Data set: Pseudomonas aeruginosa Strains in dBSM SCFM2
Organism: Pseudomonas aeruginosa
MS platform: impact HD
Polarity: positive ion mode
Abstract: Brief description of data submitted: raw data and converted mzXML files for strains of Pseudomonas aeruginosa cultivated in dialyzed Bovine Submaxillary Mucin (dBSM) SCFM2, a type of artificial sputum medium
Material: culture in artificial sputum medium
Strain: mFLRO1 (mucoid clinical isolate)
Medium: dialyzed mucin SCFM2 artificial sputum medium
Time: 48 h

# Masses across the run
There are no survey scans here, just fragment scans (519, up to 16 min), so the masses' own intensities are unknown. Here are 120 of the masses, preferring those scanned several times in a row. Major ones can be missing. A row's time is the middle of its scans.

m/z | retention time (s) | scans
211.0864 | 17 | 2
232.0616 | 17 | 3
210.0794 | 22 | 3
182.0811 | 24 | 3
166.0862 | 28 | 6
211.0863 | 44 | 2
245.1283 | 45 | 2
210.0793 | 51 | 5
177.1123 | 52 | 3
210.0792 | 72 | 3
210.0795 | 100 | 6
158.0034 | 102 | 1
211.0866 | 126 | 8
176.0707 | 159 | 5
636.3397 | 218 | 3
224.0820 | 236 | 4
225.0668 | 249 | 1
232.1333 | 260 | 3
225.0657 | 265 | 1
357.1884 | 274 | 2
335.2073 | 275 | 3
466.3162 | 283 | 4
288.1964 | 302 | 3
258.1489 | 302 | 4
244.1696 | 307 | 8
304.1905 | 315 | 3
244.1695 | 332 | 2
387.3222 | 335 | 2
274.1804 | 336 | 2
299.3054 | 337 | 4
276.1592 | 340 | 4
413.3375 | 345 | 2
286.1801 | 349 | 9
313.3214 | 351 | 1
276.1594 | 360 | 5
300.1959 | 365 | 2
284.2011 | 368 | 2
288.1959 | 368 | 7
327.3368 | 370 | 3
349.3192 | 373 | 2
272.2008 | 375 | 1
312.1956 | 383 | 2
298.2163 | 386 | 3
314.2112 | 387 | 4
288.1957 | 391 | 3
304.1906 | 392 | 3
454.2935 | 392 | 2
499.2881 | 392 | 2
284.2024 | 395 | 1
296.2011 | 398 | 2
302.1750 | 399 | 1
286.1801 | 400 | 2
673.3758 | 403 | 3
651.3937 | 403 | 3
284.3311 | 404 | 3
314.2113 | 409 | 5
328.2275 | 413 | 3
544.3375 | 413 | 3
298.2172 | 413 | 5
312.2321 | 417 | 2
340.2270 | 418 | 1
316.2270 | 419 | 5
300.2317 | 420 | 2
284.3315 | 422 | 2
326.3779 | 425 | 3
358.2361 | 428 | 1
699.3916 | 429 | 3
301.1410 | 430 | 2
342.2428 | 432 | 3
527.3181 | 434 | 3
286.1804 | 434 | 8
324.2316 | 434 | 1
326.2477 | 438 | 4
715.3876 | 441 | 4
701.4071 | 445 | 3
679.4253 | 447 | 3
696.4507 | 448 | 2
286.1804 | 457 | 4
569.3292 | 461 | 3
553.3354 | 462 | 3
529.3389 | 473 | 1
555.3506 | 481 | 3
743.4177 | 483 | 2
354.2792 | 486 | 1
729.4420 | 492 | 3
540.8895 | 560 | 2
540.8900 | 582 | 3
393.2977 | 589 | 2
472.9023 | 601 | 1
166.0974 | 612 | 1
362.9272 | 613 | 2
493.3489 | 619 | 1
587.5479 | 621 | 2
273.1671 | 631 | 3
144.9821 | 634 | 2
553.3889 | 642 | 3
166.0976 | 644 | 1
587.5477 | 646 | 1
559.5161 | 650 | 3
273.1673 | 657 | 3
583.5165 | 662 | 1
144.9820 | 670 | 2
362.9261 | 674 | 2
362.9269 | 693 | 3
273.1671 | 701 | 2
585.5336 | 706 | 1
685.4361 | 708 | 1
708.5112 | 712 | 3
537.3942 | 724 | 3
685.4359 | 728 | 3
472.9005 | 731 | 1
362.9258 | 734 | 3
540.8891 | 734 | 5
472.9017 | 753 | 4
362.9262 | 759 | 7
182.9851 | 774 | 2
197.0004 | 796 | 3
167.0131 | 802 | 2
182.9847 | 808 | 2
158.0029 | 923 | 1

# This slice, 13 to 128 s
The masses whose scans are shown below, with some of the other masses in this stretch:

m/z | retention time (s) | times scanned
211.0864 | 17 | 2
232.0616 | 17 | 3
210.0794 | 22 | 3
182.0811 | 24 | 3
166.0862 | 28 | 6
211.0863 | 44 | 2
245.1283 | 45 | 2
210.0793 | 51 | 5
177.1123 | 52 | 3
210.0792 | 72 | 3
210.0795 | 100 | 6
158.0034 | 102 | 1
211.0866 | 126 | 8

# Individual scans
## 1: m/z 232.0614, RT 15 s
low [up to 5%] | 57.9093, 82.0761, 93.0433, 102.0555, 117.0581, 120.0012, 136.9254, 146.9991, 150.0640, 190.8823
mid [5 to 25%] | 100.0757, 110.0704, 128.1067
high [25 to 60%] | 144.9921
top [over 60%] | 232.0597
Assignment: 3[N-Morpholino]propane sulfonic acid, O=S(=O)(O)CCCN1CCOCC1; C7H15NO4S, [M+Na]+. No standard was run. Likely class: Oxazinanes.
Possible structures for C7H15NO4S [M+Na]+ (probability):
- 95% 3[N-Morpholino]propane sulfonic acid, O=S(=O)(O)CCCN1CCOCC1
- 5% none of these
Peak formulas, by exact mass:
- 100.0757 C5H10NO+ methylene-morpholinium
- 102.0555 C4H8NO2+
- 128.1067 C7H14NO+ (piece *CCCN1CCOCC1)
- 144.9921 C3H6NaO3S+
- 232.0597 precursor

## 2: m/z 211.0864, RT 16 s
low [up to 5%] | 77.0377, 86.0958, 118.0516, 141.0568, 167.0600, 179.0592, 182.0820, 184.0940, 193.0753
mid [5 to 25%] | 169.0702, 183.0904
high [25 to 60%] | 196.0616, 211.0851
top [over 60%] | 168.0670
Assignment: [M+H]+ of C13H10N2O; best candidate, uncertain: Pyocyanin, C[n+]1c2ccccc2nc2c([O-])cccc21. This spectrum alone may not be enough to confirm it.
Possible structures for C13H10N2O [M+H]+ (probability):
- 63% Pyocyanin, C[n+]1c2ccccc2nc2c([O-])cccc21
- 37% none of these
Peak formulas, by exact mass:
- 168.0670 C11H8N2+•
- 183.0904 C12H11N2+
- 211.0851 precursor

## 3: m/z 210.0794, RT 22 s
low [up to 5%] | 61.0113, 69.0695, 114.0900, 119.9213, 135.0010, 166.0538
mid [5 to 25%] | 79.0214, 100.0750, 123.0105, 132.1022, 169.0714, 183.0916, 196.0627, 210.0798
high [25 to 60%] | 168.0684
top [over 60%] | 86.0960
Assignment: Elutes with scan 1, and together they fit one molecule, C7H15NO4S, as [M+Na]+ there and [M+H]+ here. That would make the ion C7H16NO4S+.
Possible structures for C7H15NO4S [M+H]+ (probability):
- 23% 3[N-Morpholino]propane sulfonic acid, O=S(=O)(O)CCCN1CCOCC1
- 77% none of these
Peak formulas, by exact mass:
- 69.0695 C5H9+
- 79.0214 C2H7OS+
- 86.0960 C5H12N+
- 100.0750 C5H10NO+
- 123.0105 C3H7O3S+
- 132.1022 C6H14NO2+
- 168.0684 C5H14NO3S+
- 196.0627 C6H14NO4S+
- 210.0798 precursor

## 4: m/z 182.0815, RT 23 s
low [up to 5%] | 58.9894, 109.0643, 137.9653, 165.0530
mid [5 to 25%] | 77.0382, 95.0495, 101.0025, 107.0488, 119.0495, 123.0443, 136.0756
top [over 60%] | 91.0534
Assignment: [M+H]+ of C9H11NO3; best candidate, uncertain: Tyrosine, NC(Cc1ccc(O)cc1)C(=O)O. Likely class: Carboxylic acids and derivatives.
Possible structures for C9H11NO3 [M+H]+ (probability):
- 62% Tyrosine, NC(Cc1ccc(O)cc1)C(=O)O
- 38% none of these
Peak formulas, by exact mass:
- 77.0382 C6H5+
- 91.0534 C7H7+
- 95.0495 C6H7O+
- 107.0488 C7H7O+
- 119.0495 C8H7O+
- 123.0443 C7H7O2+
- 136.0756 C8H10NO+

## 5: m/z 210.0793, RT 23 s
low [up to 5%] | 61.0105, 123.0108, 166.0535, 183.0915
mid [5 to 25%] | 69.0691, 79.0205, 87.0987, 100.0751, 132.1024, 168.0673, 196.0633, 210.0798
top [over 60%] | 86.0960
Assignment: Elutes with scan 1, and together they fit one molecule, C7H15NO4S, as [M+Na]+ there and [M+H]+ here. That would make the ion C7H16NO4S+.
Possible structures for C7H15NO4S [M+H]+ (probability):
- 23% 3[N-Morpholino]propane sulfonic acid, O=S(=O)(O)CCCN1CCOCC1
- 77% none of these
Peak formulas, by exact mass:
- 69.0691 C5H9+
- 79.0205 C2H7OS+
- 86.0960 C5H12N+
- 100.0751 C5H10NO+
- 123.0108 C3H7O3S+
- 132.1024 C6H14NO2+
- 196.0633 C6H14NO4S+
- 210.0798 precursor

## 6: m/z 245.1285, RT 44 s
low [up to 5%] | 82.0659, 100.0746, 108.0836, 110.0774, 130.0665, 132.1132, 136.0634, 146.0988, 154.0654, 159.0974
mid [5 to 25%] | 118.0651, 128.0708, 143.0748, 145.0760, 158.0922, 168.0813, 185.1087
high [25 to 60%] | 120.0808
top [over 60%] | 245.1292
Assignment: Likely formula C14H16N2O2 ([M+H]+, ion C14H17N2O2+).
Peak formulas, by exact mass:
- 82.0659 C5H8N+
- 100.0746 C5H10NO+
- 118.0651 C8H8N+
- 120.0808 C8H10N+
- 128.0708 C6H10NO2+
- 136.0634 C7H8N2O+•
- 145.0760 C9H9N2+
- 154.0654 C11H8N+
- 168.0813 C12H10N+
- 245.1292 precursor

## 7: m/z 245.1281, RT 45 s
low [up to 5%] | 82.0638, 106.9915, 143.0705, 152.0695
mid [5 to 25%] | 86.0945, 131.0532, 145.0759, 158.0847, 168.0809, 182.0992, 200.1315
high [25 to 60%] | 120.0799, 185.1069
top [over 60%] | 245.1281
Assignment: Likely formula C14H16N2O2 ([M+H]+, ion C14H17N2O2+).
Peak formulas, by exact mass:
- 120.0799 C8H10N+
- 145.0759 C9H9N2+
- 152.0695 C8H10NO2+
- 168.0809 C12H10N+
- 185.1069 C12H13N2+
- 245.1281 precursor

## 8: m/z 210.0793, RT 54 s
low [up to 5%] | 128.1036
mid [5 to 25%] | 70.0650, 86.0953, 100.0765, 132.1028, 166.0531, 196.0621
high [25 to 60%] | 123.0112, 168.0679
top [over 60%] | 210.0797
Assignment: 3[N-Morpholino]propane sulfonic acid, O=S(=O)(O)CCCN1CCOCC1; C7H15NO4S, [M+H]+. No standard was run. Likely class: Oxazinanes. A better scan would help confirm this.
Possible structures for C7H15NO4S [M+H]+ (probability):
- 91% 3[N-Morpholino]propane sulfonic acid, O=S(=O)(O)CCCN1CCOCC1
- 9% none of these
Peak formulas, by exact mass:
- 70.0650 C4H8N+
- 86.0953 C5H12N+
- 123.0112 C3H7O3S+
- 166.0531 C5H12NO3S+
- 168.0679 C5H14NO3S+
- 210.0797 precursor

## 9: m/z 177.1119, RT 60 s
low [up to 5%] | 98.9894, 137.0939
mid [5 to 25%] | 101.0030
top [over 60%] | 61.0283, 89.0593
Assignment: The ion is C8H17O4+.
Peak formulas, by exact mass:
- 61.0283 C2H5O2+
- 89.0593 C4H9O2+

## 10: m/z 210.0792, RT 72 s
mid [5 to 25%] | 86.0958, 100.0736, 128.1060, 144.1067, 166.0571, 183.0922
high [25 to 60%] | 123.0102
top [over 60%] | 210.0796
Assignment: Likely 3[N-Morpholino]propane sulfonic acid, O=S(=O)(O)CCCN1CCOCC1 (C7H15NO4S, [M+H]+). Likely class: Oxazinanes.
Possible structures for C7H15NO4S [M+H]+ (probability):
- 90% 3[N-Morpholino]propane sulfonic acid, O=S(=O)(O)CCCN1CCOCC1
- 10% none of these
Peak formulas, by exact mass:
- 86.0958 C5H12N+
- 123.0102 C3H7O3S+
- 128.1060 C7H14NO+ (piece *CCCN1CCOCC1)
- 210.0796 precursor

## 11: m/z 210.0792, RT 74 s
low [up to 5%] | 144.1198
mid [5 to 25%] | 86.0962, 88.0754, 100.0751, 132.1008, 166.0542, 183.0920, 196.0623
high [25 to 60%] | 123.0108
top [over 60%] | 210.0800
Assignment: 3[N-Morpholino]propane sulfonic acid, O=S(=O)(O)CCCN1CCOCC1; C7H15NO4S, [M+H]+. No standard was run. Likely class: Oxazinanes.
Possible structures for C7H15NO4S [M+H]+ (probability):
- 91% 3[N-Morpholino]propane sulfonic acid, O=S(=O)(O)CCCN1CCOCC1
- 9% none of these
Peak formulas, by exact mass:
- 86.0962 C5H12N+
- 88.0754 C4H10NO+ (piece *N1CCOCC1)
- 100.0751 C5H10NO+ methylene-morpholinium
- 123.0108 C3H7O3S+
- 132.1008 C6H14NO2+
- 210.0800 precursor

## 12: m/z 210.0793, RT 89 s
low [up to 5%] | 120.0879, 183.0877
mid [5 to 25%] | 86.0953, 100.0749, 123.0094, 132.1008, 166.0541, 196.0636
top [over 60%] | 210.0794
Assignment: Likely 3[N-Morpholino]propane sulfonic acid, O=S(=O)(O)CCCN1CCOCC1 (C7H15NO4S, [M+H]+). Likely class: Oxazinanes. A better scan would help confirm this.
Possible structures for C7H15NO4S [M+H]+ (probability):
- 90% 3[N-Morpholino]propane sulfonic acid, O=S(=O)(O)CCCN1CCOCC1
- 10% none of these
Peak formulas, by exact mass:
- 86.0953 C5H12N+
- 100.0749 C5H10NO+ methylene-morpholinium
- 132.1008 C6H14NO2+
- 196.0636 C6H14NO4S+
- 210.0794 precursor

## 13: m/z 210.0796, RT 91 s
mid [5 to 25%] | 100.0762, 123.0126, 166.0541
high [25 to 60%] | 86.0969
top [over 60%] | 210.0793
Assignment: Likely 3[N-Morpholino]propane sulfonic acid, O=S(=O)(O)CCCN1CCOCC1 (C7H15NO4S, [M+H]+). Likely class: Oxazinanes. A better scan would help confirm this.
Possible structures for C7H15NO4S [M+H]+ (probability):
- 90% 3[N-Morpholino]propane sulfonic acid, O=S(=O)(O)CCCN1CCOCC1
- 10% none of these
Peak formulas, by exact mass:
- 86.0969 C5H12N+
- 100.0762 C5H10NO+ methylene-morpholinium
- 123.0126 C6H5NS+•
- 210.0793 precursor

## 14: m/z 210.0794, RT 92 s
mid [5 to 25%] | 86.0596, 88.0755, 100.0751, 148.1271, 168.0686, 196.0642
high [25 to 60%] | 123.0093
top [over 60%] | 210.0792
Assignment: The ion is C7H16NO4S+. Likely class: Oxazinanes.
Peak formulas, by exact mass:
- 86.0596 C4H8NO+
- 88.0755 C4H10NO+
- 100.0751 C5H10NO+
- 168.0686 C5H14NO3S+
- 196.0642 C6H14NO4S+
- 210.0792 precursor

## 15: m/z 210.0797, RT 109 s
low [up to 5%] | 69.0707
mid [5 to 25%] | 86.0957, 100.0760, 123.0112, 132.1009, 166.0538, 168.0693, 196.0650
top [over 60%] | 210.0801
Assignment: Likely 3[N-Morpholino]propane sulfonic acid, O=S(=O)(O)CCCN1CCOCC1 (C7H15NO4S, [M+H]+). Likely class: Oxazinanes.
Possible structures for C7H15NO4S [M+H]+ (probability):
- 90% 3[N-Morpholino]propane sulfonic acid, O=S(=O)(O)CCCN1CCOCC1
- 10% none of these
Peak formulas, by exact mass:
- 69.0707 C5H9+
- 86.0957 C5H12N+
- 100.0760 C5H10NO+ methylene-morpholinium
- 123.0112 C3H7O3S+
- 132.1009 C6H14NO2+
- 166.0538 C5H12NO3S+
- 168.0693 C5H14NO3S+
- 210.0801 precursor

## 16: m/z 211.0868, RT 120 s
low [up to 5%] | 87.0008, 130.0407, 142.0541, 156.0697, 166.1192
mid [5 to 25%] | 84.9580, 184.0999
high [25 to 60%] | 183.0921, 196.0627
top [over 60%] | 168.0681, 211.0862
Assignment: [M+H]+ of C13H10N2O; best candidate, uncertain: Pyocyanin, C[n+]1c2ccccc2nc2c([O-])cccc21. Likely class: Diazanaphthalenes.
Possible structures for C13H10N2O [M+H]+ (probability):
- 59% Pyocyanin, C[n+]1c2ccccc2nc2c([O-])cccc21
- 41% none of these
Peak formulas, by exact mass:
- 168.0681 C11H8N2+•
- 183.0921 C12H11N2+
- 196.0627 C12H8N2O+•
- 211.0862 precursor

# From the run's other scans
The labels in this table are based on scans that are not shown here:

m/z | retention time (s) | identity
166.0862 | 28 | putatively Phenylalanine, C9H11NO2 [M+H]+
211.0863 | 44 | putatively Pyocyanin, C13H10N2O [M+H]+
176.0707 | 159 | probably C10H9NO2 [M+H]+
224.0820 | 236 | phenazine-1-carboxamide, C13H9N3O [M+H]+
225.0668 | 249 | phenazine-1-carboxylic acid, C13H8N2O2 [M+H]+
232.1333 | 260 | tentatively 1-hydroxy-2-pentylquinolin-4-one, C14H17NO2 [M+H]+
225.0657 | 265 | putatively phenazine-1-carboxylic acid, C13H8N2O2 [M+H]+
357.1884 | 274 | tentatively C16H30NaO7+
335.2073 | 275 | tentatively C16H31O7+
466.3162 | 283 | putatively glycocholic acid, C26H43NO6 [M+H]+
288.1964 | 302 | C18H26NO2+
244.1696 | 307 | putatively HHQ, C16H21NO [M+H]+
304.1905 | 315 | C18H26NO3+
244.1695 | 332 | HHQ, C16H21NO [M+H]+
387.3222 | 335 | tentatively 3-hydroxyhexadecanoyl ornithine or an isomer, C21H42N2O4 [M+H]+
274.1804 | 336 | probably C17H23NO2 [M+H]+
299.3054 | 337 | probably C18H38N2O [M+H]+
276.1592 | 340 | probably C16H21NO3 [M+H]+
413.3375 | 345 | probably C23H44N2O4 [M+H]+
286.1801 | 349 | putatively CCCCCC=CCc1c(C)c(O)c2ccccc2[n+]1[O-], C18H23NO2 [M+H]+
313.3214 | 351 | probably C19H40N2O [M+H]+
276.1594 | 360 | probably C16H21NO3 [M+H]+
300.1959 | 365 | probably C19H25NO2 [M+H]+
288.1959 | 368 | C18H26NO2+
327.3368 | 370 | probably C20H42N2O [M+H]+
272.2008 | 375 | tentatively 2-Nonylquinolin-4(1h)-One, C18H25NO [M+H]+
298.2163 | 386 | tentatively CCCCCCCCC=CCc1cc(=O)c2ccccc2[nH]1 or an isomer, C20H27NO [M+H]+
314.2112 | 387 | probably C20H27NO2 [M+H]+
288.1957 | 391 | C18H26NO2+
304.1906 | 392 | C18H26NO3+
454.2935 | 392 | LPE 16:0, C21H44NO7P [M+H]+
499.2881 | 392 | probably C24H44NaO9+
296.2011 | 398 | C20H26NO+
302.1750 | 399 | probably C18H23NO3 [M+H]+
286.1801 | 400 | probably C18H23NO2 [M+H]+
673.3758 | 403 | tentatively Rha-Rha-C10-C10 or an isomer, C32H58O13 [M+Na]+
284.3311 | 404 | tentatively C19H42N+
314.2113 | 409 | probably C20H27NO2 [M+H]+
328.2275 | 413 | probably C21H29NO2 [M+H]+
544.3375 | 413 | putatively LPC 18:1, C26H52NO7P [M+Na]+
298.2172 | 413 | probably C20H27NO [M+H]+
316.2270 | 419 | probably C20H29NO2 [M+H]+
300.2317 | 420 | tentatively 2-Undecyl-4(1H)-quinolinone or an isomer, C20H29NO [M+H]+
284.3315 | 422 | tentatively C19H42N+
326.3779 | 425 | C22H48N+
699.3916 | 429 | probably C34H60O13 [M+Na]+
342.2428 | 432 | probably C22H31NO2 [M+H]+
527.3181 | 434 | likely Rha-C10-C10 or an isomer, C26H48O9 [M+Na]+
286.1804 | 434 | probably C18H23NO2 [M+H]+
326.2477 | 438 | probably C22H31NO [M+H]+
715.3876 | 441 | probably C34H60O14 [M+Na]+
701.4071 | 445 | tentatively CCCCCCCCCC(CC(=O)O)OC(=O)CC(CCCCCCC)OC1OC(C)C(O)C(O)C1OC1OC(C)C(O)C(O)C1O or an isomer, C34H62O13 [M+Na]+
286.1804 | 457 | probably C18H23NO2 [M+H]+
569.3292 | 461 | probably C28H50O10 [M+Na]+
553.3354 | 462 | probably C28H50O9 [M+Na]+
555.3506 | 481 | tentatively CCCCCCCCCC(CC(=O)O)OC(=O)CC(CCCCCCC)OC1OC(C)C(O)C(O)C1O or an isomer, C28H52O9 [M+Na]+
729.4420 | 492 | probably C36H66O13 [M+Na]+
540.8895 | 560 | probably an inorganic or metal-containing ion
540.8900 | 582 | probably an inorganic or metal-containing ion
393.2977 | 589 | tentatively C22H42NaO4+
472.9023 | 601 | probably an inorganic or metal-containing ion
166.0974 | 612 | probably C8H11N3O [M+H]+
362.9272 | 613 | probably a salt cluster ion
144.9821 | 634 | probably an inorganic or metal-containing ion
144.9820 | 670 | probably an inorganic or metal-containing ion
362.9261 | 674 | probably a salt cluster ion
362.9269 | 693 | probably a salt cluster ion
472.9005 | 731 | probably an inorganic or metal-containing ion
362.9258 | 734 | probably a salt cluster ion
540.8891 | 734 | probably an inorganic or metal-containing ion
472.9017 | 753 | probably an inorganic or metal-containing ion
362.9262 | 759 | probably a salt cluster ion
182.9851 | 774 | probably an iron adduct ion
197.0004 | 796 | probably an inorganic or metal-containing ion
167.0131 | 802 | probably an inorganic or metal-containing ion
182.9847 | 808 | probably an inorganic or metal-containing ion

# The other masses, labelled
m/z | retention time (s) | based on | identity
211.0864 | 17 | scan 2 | tentatively Pyocyanin, C13H10N2O [M+H]+
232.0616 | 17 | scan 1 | 3[N-Morpholino]propane sulfonic acid, C7H15NO4S [M+Na]+, usually a lab contaminant
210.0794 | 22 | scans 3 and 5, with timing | probably [M+H]+ of the molecule that gives 232.0616 (3[N-Morpholino]propane sulfonic acid), usually a lab contaminant
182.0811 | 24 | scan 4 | tentatively Tyrosine, C9H11NO3 [M+H]+
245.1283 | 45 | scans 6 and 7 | probably C14H16N2O2 [M+H]+
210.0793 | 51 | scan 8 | likely 3[N-Morpholino]propane sulfonic acid, C7H15NO4S [M+H]+, usually a lab contaminant
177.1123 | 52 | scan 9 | C8H17O4+
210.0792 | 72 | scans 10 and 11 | likely 3[N-Morpholino]propane sulfonic acid, C7H15NO4S [M+H]+, usually a lab contaminant
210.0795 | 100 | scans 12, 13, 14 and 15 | likely 3[N-Morpholino]propane sulfonic acid, C7H15NO4S [M+H]+, usually a lab contaminant
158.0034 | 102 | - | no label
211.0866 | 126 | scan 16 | tentatively Pyocyanin, C13H10N2O [M+H]+
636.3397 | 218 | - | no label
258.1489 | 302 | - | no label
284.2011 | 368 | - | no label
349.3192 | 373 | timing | probably [M+Na]+ of the molecule that gives 327.3368 (C20H42N2O)
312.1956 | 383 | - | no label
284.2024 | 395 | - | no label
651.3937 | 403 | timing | probably [M+H]+ of the molecule that gives 673.3758 (tentatively Rha-Rha-C10-C10 or an isomer)
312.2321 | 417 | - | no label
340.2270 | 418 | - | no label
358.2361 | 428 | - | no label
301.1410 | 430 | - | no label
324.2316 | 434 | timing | probably [M+H-H2O]+ of the molecule that gives 342.2428 (C22H31NO2)
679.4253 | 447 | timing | probably [M+H]+ of the molecule that gives 701.4071 (C34H62O13)
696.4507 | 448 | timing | probably [M+NH4]+ of the molecule that gives 701.4071 (C34H62O13)
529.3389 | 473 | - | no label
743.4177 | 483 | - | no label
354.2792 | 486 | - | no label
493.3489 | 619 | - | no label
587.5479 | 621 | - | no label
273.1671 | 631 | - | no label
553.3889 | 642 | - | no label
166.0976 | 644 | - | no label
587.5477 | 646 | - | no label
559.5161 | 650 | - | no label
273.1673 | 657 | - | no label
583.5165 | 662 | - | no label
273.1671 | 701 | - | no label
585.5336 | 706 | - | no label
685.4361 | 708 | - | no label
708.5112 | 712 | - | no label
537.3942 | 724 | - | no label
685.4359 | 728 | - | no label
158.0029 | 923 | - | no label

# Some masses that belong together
- At 17 s, 2 masses probably come from one molecule, 3[N-Morpholino]propane sulfonic acid (C7H15NO4S), usually a lab contaminant: 232.0616 [M+Na]+ and 210.0794 [M+H]+.
- At 370 s, 2 masses probably come from one molecule, C20H42N2O: 327.3368 [M+H]+ and 349.3192 [M+Na]+.
- At 403 s, 2 masses probably come from one molecule, tentatively Rha-Rha-C10-C10 or an isomer (C32H58O13): 673.3758 [M+Na]+ and 651.3937 [M+H]+.
- At 432 s, 2 masses probably come from one molecule, C22H31NO2: 342.2428 [M+H]+ and 324.2316 [M+H-H2O]+.
- At 445 s, 3 masses probably come from one molecule, tentatively CCCCCCCCCC(CC(=O)O)OC(=O)CC(CCCCCCC)OC1OC(C)C(O)C(O)C1OC1OC(C)C(O)C(O)C1O or an isomer (C34H62O13): 701.4071 [M+Na]+, 679.4253 [M+H]+ and 696.4507 [M+NH4]+.